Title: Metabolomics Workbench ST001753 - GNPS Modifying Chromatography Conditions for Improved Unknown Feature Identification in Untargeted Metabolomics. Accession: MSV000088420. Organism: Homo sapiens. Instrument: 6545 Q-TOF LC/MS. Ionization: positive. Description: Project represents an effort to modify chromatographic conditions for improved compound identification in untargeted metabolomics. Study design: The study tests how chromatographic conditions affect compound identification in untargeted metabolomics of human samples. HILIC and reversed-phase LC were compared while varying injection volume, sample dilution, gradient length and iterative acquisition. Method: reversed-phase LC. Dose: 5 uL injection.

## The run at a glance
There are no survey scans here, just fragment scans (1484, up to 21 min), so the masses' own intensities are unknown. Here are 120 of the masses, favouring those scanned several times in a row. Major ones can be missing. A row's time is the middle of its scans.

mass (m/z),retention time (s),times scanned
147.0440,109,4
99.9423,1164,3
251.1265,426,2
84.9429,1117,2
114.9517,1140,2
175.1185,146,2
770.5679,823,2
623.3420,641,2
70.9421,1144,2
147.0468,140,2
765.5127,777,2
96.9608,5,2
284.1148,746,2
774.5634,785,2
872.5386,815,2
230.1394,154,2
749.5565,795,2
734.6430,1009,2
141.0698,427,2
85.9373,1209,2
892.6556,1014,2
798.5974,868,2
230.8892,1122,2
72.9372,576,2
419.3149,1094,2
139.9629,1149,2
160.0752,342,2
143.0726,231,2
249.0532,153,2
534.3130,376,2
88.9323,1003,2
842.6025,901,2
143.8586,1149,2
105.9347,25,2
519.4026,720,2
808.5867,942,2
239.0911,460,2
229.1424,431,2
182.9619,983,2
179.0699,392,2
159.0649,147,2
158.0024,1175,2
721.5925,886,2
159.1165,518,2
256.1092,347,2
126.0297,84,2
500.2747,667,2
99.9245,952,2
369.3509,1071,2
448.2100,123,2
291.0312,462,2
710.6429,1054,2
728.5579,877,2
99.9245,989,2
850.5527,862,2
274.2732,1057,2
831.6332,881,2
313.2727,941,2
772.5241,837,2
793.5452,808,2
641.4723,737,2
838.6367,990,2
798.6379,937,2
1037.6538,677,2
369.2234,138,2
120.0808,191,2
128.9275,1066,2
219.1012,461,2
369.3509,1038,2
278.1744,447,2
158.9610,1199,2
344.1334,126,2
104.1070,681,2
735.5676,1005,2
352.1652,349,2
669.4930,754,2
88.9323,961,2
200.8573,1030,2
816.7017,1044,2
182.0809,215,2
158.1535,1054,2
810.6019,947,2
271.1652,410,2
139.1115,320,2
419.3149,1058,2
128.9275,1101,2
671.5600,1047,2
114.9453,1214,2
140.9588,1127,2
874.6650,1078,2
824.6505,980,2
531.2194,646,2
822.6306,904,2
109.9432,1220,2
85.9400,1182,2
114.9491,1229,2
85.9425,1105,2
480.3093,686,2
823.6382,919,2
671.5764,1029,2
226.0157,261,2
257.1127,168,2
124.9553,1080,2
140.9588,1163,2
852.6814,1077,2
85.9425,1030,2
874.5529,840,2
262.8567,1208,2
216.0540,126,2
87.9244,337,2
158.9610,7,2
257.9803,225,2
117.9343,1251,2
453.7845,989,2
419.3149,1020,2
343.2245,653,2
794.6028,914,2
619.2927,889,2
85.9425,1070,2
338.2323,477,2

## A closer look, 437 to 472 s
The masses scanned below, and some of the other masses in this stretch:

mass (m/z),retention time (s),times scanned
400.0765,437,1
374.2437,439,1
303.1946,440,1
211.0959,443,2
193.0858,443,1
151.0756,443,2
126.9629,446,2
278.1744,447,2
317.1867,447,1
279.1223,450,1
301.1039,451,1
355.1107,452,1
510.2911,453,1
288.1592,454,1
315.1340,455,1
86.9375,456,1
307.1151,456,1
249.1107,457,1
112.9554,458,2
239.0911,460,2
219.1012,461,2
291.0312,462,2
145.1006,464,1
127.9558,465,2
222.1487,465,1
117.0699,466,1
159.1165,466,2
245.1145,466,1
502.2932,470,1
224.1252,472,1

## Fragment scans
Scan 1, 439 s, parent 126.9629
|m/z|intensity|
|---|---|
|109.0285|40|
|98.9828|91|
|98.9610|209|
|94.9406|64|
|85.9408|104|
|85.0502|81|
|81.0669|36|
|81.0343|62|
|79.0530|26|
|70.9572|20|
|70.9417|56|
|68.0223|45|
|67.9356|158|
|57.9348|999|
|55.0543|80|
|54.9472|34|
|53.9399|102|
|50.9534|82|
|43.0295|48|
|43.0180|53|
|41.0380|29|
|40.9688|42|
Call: Reads as inorganic or metal-containing ion.

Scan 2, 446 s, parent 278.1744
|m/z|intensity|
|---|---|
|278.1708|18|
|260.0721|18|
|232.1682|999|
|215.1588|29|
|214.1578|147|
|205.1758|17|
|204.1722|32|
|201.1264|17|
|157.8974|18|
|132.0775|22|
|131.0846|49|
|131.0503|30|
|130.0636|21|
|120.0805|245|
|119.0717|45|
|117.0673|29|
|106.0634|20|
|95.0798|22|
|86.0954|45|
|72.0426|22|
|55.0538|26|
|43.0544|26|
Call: Ion C16H24NO3+, likely [M+H]+ of C16H23NO3; structure open. Class: Carboxylic acids and derivatives.
Peaks:
86.0954 C5H12N+ (C11H12O3 lost)
120.0805 C8H10N+ (C8H14O3 lost)
131.0846 C10H11+ (C6H13NO3 lost)
214.1578 C15H20N+ (CH2O2 + H2O lost)
232.1682 C15H22NO+ (CH2O2 lost)
Possible structures for C16H23NO3 [M+H]+ (probability):
CCCCCC(=O)CNC(Cc1ccccc1)C(=O)O (in silico) 0.18
not listed 0.82

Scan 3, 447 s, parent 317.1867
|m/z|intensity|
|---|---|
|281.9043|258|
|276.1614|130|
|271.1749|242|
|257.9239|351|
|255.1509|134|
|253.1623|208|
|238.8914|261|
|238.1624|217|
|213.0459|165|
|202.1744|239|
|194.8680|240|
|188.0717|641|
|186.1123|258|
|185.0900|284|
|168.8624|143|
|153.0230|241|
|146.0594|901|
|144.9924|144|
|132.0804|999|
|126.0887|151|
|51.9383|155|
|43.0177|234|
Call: Low-mass fragments fit 132.0804 C9H10N+, 43.0177 C2H3O+. No formula scored well. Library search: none.

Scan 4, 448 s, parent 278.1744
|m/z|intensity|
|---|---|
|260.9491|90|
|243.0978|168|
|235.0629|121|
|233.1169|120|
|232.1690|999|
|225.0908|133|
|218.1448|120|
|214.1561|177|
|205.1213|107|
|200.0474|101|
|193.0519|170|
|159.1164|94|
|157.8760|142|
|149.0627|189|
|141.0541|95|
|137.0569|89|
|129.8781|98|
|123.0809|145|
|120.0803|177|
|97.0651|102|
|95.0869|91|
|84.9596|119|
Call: Ion C16H24NO3+, likely [M+H]+ of C16H23NO3; structure open.
Peaks:
97.0651 C6H9O+ (C10H15NO2 lost)
120.0803 C8H10N+ (C8H14O3 lost)
123.0809 C8H11O+ (C8H13NO2 lost)
141.0541 C7H9O3+ (C9H15N lost)
159.1164 C12H15+ (C4H9NO3 lost)
205.1213 C13H17O2+ (C3H7NO lost)
232.1690 C15H22NO+ (CH2O2 lost)
233.1169 C14H17O3+ (C2H7N lost)

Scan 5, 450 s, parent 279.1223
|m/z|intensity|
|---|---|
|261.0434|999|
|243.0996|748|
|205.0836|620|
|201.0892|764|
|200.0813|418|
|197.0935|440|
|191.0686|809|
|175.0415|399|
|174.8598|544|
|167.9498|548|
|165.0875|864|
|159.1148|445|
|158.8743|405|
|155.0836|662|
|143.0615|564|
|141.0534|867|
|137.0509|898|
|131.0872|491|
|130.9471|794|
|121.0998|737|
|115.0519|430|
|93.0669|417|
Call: Tentative composition C15H19O5+. Much of the strong signal is not assigned to this ion.

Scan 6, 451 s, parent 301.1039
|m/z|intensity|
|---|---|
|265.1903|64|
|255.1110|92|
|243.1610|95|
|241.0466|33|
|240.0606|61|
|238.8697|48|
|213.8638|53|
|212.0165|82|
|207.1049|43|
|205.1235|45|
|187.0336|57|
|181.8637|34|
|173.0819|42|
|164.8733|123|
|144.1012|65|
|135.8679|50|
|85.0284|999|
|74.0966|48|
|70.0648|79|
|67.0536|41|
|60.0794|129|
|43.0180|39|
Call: Tentative composition C15H18NaO5+. Another ion of the same compound would help confirm this.
Peaks:
67.0536 C5H7+
85.0284 C4H5O2+

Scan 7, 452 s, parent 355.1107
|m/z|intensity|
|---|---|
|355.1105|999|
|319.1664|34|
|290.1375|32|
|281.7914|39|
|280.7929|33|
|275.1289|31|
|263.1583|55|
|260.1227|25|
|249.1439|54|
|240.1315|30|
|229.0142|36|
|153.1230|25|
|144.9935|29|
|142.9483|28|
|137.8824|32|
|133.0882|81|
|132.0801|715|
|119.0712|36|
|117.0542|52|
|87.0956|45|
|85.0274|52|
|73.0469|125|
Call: Tentative composition C19H19N2O3S+.
Peaks:
85.0274 C4H5O2+
117.0542 C5H9O3+
132.0801 C9H10N+
355.1105 C19H19N2O3S+ (precursor)

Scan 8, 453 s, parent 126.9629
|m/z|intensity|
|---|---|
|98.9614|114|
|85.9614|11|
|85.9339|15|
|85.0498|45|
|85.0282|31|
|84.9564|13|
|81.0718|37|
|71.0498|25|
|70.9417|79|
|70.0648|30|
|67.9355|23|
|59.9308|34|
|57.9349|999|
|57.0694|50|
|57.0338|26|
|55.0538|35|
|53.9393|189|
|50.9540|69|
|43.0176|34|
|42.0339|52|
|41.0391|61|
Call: Reads as inorganic or metal-containing ion.

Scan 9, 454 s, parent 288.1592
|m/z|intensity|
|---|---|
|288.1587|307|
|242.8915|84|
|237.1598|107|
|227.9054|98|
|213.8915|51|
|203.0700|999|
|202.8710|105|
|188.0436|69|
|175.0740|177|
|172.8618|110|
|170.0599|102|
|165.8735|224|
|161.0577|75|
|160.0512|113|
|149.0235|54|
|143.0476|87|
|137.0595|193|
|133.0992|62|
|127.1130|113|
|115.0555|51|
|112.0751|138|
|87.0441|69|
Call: Ion C17H22NO3+, likely [M+H]+ of C17H21NO3; structure open.
Peaks:
87.0441 C4H7O2+
112.0751 C6H10NO+ (C11H12O2 lost)
137.0595 C8H9O2+ (C9H13NO lost)
149.0235 C8H5O3+ (C9H17N lost)
160.0512 C10H8O2+•
170.0599 C11H8NO+ (C6H14O2 lost)
175.0740 C11H11O2+ (C6H11NO lost)
203.0700 C12H11O3+ (C5H11N lost)
288.1587 C17H22NO3+ (precursor)
Possible structures for C17H21NO3 [M+H]+ (probability):
COc1cc(C=CC=CC(=O)NCC=C(C)C)ccc1O 0.31
Feruperin, COc1cc(C=CC=CC(=O)N2CCCCC2)ccc1O 0.13
not listed 0.56

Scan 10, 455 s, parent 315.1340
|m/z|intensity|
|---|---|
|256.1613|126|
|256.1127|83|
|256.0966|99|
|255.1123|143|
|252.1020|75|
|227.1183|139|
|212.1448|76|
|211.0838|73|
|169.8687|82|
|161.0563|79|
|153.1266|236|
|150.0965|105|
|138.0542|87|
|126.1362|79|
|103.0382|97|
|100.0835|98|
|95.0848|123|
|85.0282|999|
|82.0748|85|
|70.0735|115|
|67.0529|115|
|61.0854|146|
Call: Tentative composition C17H19N2O4+.
Peaks:
85.0282 C4H5O2+
95.0848 C7H11+
103.0382 C4H7O3+
138.0542 C7H8NO2+ (C10H11NO2 lost)
161.0563 C5H9N2O4+ (C12H10 lost)
227.1183 C14H15N2O+ (C3H4O3 lost)
252.1020 C16H14NO2+ (CH5NO2 lost)
255.1123 C15H15N2O2+ (C2H4O2 lost)
256.0966 C15H14NO3+ (C2H5NO lost)

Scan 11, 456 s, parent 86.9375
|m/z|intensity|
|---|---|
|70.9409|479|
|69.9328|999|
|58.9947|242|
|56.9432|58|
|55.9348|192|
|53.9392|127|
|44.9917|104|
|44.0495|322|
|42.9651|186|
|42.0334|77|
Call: No formula scored well. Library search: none.

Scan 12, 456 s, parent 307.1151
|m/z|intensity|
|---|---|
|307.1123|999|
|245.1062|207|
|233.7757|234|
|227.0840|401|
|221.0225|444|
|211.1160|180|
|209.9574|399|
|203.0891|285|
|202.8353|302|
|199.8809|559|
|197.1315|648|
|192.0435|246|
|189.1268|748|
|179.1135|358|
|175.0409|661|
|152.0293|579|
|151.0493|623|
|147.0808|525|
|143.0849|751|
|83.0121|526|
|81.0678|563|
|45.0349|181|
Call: Low-mass fragments fit 143.0849 C11H11+, 83.0121 C4H3O2+. No formula scored well. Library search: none.

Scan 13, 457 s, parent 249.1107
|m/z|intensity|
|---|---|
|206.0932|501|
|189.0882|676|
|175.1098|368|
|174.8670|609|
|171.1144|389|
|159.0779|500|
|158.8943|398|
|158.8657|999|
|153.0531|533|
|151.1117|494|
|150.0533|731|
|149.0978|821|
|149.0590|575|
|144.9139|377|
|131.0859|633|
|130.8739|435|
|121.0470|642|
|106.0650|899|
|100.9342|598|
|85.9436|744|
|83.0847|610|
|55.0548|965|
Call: Precursor loses C2H4O2 to 189.0882, C2H2O3 to 175.1098. Low-mass fragments fit 151.1117 C10H15O+, 131.0859 C10H11+, 106.0650 C7H8N+, 83.0847 C6H11+, 55.0548 C4H7+. No formula scored well. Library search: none.

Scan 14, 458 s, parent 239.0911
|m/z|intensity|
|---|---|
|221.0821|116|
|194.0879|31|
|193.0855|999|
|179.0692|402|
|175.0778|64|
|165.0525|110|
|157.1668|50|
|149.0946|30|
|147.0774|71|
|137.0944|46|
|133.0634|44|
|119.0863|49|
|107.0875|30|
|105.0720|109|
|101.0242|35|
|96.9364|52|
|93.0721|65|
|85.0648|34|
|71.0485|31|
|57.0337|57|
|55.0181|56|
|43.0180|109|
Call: Ion formula C12H15O5+; adduct and structure open. A better scan would help confirm this.
Peaks:
43.0180 C2H3O+ (C10H12O4 lost)
55.0181 C3H3O+ (C9H12O4 lost)
57.0337 C3H5O+ (C9H10O4 lost)
179.0692 C10H11O3+ (C2H4O2 lost)
193.0855 C11H13O3+ (CH2O2 lost)

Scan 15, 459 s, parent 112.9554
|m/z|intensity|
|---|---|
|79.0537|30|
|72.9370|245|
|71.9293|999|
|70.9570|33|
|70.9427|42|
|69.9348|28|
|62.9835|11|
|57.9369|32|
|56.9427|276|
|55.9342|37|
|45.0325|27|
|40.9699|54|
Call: Reads as inorganic or metal-containing ion.

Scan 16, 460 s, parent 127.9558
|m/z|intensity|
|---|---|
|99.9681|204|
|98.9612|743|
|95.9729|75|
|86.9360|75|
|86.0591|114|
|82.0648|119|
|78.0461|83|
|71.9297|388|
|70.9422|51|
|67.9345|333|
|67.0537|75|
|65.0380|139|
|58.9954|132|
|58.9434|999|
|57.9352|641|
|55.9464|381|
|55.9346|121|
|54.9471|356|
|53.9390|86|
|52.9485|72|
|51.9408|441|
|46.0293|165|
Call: Reads as inorganic or metal-containing ion.

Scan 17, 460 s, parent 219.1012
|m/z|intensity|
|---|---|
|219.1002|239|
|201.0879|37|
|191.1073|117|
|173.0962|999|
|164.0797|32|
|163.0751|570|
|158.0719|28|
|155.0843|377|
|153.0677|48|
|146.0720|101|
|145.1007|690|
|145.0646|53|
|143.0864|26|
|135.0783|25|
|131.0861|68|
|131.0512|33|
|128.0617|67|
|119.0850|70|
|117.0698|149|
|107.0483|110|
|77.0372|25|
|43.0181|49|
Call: Ion formula C13H15O3+; adduct and structure open. Class: Phenylpropanoic acids.
Peaks:
43.0181 C2H3O+ (C11H12O2 lost)
107.0483 C7H7O+ (C6H8O2 lost)
117.0698 C9H9+ (C4H6O3 lost)
119.0850 C9H11+ (C4H4O3 lost)
131.0861 C10H11+ (C3H4O3 lost)
145.0646 C10H9O+ (C3H6O2 lost)
145.1007 C11H13+ (C2H2O3 lost)
146.0720 C10H10O+•
155.0843 C12H11+ (CH2O2 + H2O lost)
163.0751 C10H11O2+ (C3H4O lost)
173.0962 C12H13O+ (CH2O2 lost)
219.1002 C13H15O3+ (precursor)

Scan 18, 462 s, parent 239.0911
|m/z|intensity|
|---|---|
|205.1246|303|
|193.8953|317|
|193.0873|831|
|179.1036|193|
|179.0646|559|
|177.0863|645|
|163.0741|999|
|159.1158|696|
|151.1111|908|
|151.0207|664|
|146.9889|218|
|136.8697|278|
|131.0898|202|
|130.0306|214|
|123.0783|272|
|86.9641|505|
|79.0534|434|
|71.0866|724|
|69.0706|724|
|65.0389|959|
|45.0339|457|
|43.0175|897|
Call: Ion formula C12H15O5+; adduct and structure open.

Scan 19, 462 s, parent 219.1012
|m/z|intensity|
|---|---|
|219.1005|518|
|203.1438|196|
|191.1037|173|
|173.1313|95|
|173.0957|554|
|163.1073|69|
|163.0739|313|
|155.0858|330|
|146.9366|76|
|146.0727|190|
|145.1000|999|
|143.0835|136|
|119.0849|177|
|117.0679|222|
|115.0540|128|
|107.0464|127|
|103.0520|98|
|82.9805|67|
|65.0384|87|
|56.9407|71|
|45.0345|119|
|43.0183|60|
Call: Ion formula C13H15O3+; adduct and structure open.
Peaks:
43.0183 C2H3O+ (C11H12O2 lost)
65.0384 C5H5+ (C8H10O3 lost)
115.0540 C9H7+ (C4H8O3 lost)
119.0849 C9H11+ (C4H4O3 lost)
145.1000 C11H13+ (C2H2O3 lost)
146.0727 C10H10O+•
155.0858 C12H11+ (CH2O2 + H2O lost)
173.0957 C12H13O+ (CH2O2 lost)
219.1005 C13H15O3+ (precursor)
Possible structures for C13H16O4 [M+H-H2O]+ (probability):
Ibuprofen carboxy acid, CC(Cc1ccc(C(C)C(=O)O)cc1)C(=O)O 0.26
not listed 0.74

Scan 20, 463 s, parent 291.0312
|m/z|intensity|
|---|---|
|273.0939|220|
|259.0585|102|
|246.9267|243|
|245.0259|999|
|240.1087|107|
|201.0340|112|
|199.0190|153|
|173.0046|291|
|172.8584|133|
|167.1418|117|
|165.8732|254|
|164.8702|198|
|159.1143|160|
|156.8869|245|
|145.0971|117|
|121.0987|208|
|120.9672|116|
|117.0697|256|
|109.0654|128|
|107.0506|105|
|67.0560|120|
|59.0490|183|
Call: Precursor loses CH2O2 to 245.0259. Low-mass fragments fit 117.0697 C9H9+, 59.0490 C3H7O+. No formula scored well. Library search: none.

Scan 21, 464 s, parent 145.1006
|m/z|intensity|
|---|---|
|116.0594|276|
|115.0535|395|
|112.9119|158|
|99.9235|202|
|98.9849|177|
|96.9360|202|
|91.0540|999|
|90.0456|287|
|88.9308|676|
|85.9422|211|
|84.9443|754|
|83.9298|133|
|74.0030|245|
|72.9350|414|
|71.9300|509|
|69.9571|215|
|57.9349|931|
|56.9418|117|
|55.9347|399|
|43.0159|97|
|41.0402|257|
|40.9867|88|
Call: Ion formula C11H13+; adduct and structure open. May be an in-source fragment. Much of the strong signal is not assigned to this ion.

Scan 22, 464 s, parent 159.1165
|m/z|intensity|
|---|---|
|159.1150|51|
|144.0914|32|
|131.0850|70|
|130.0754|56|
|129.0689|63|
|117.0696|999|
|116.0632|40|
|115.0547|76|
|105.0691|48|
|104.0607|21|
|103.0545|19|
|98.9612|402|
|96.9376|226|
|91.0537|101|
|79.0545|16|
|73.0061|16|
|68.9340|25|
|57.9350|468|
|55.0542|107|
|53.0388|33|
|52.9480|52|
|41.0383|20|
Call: Ion formula C12H15+; adduct and structure open.
Peaks:
55.0542 C4H7+ (C8H8 lost)
91.0537 C7H7+ (C5H8 lost)
105.0691 C8H9+ (C4H6 lost)
115.0547 C9H7+ (C3H8 lost)
117.0696 C9H9+ (C3H6 lost)
129.0689 C10H9+ (C2H6 lost)
131.0850 C10H11+ (C2H4 lost)
159.1150 C12H15+ (precursor)

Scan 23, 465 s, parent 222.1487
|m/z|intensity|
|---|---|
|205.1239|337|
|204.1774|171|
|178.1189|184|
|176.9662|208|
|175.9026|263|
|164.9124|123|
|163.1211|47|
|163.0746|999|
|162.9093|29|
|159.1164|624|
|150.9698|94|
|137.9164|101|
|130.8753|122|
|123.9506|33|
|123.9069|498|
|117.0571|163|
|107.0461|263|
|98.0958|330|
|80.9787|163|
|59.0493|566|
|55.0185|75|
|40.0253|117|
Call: Ion formula C13H20NO2+; adduct and structure open.
Peaks:
55.0185 C3H3O+ (C10H17NO lost)
59.0493 C3H7O+ (C10H13NO lost)
98.0958 C6H12N+ (C7H8O2 lost)
117.0571 C8H7N+•
159.1164 C12H15+ (CH5NO2 lost)
163.0746 C10H11O2+ (C3H9N lost)

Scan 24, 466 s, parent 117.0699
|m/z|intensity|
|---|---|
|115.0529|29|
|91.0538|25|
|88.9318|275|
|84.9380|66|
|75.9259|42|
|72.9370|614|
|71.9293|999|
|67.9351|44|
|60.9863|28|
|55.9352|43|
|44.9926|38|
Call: Tentative composition C9H9+. May be an in-source fragment. Much of the strong signal is not assigned to this ion.

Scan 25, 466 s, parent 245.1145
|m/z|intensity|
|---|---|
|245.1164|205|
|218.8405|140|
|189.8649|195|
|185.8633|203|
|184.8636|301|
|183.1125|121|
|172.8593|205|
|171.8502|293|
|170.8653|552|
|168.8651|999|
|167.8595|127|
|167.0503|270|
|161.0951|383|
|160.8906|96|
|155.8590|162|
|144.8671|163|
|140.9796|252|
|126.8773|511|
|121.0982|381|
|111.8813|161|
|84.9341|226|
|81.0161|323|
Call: Ion formula C13H18NaO3+; adduct and structure open. Another ion of the same compound would help confirm this. Much of the strong signal is not assigned to this ion.

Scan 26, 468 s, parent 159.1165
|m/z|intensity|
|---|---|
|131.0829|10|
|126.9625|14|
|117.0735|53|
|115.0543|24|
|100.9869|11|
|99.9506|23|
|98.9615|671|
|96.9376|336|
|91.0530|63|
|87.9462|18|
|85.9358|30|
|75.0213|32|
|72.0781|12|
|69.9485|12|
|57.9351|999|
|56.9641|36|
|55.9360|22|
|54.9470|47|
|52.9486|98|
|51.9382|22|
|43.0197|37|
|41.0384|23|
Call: Ion formula C12H15+; adduct and structure open. A better scan would help confirm this. Much of the strong signal is not assigned to this ion.

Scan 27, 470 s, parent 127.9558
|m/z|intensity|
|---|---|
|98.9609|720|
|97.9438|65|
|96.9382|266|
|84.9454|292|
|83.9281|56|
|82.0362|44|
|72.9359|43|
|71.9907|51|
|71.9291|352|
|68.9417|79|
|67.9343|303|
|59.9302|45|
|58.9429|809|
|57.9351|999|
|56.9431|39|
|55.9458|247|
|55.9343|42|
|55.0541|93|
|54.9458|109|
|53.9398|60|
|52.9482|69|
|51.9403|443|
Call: Reads as inorganic or metal-containing ion.

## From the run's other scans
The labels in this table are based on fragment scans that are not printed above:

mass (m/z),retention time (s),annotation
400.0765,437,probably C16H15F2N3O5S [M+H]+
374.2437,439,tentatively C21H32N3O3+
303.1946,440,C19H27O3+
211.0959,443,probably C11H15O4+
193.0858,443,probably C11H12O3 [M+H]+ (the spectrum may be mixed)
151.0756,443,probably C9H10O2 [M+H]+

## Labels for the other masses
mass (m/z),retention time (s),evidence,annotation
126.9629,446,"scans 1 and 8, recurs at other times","probably an inorganic or metal-containing ion (perhaps background, or a peak's tail)"
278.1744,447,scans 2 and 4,probably C16H23NO3 [M+H]+
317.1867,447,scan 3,unknown
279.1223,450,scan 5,tentatively C15H19O5+ (the spectrum may be mixed)
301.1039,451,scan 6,tentatively C15H18NaO5+
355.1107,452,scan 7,tentatively C19H19N2O3S+
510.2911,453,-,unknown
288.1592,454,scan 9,probably C17H21NO3 [M+H]+
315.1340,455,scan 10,tentatively C17H19N2O4+
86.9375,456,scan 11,unknown
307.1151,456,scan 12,unknown
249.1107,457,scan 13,unknown
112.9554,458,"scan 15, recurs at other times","probably an inorganic or metal-containing ion (perhaps background, or a peak's tail)"
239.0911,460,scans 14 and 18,probably C12H15O5+
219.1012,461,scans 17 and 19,C13H15O3+
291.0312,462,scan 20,unknown
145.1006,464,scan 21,probably C11H13+ (the spectrum may be mixed)
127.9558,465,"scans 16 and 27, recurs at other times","probably an inorganic or metal-containing ion (perhaps background, or a peak's tail)"
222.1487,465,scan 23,C13H20NO2+
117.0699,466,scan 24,tentatively C9H9+ (the spectrum may be mixed)
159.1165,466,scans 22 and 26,C12H15+
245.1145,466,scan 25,probably C13H18NaO3+ (the spectrum may be mixed)
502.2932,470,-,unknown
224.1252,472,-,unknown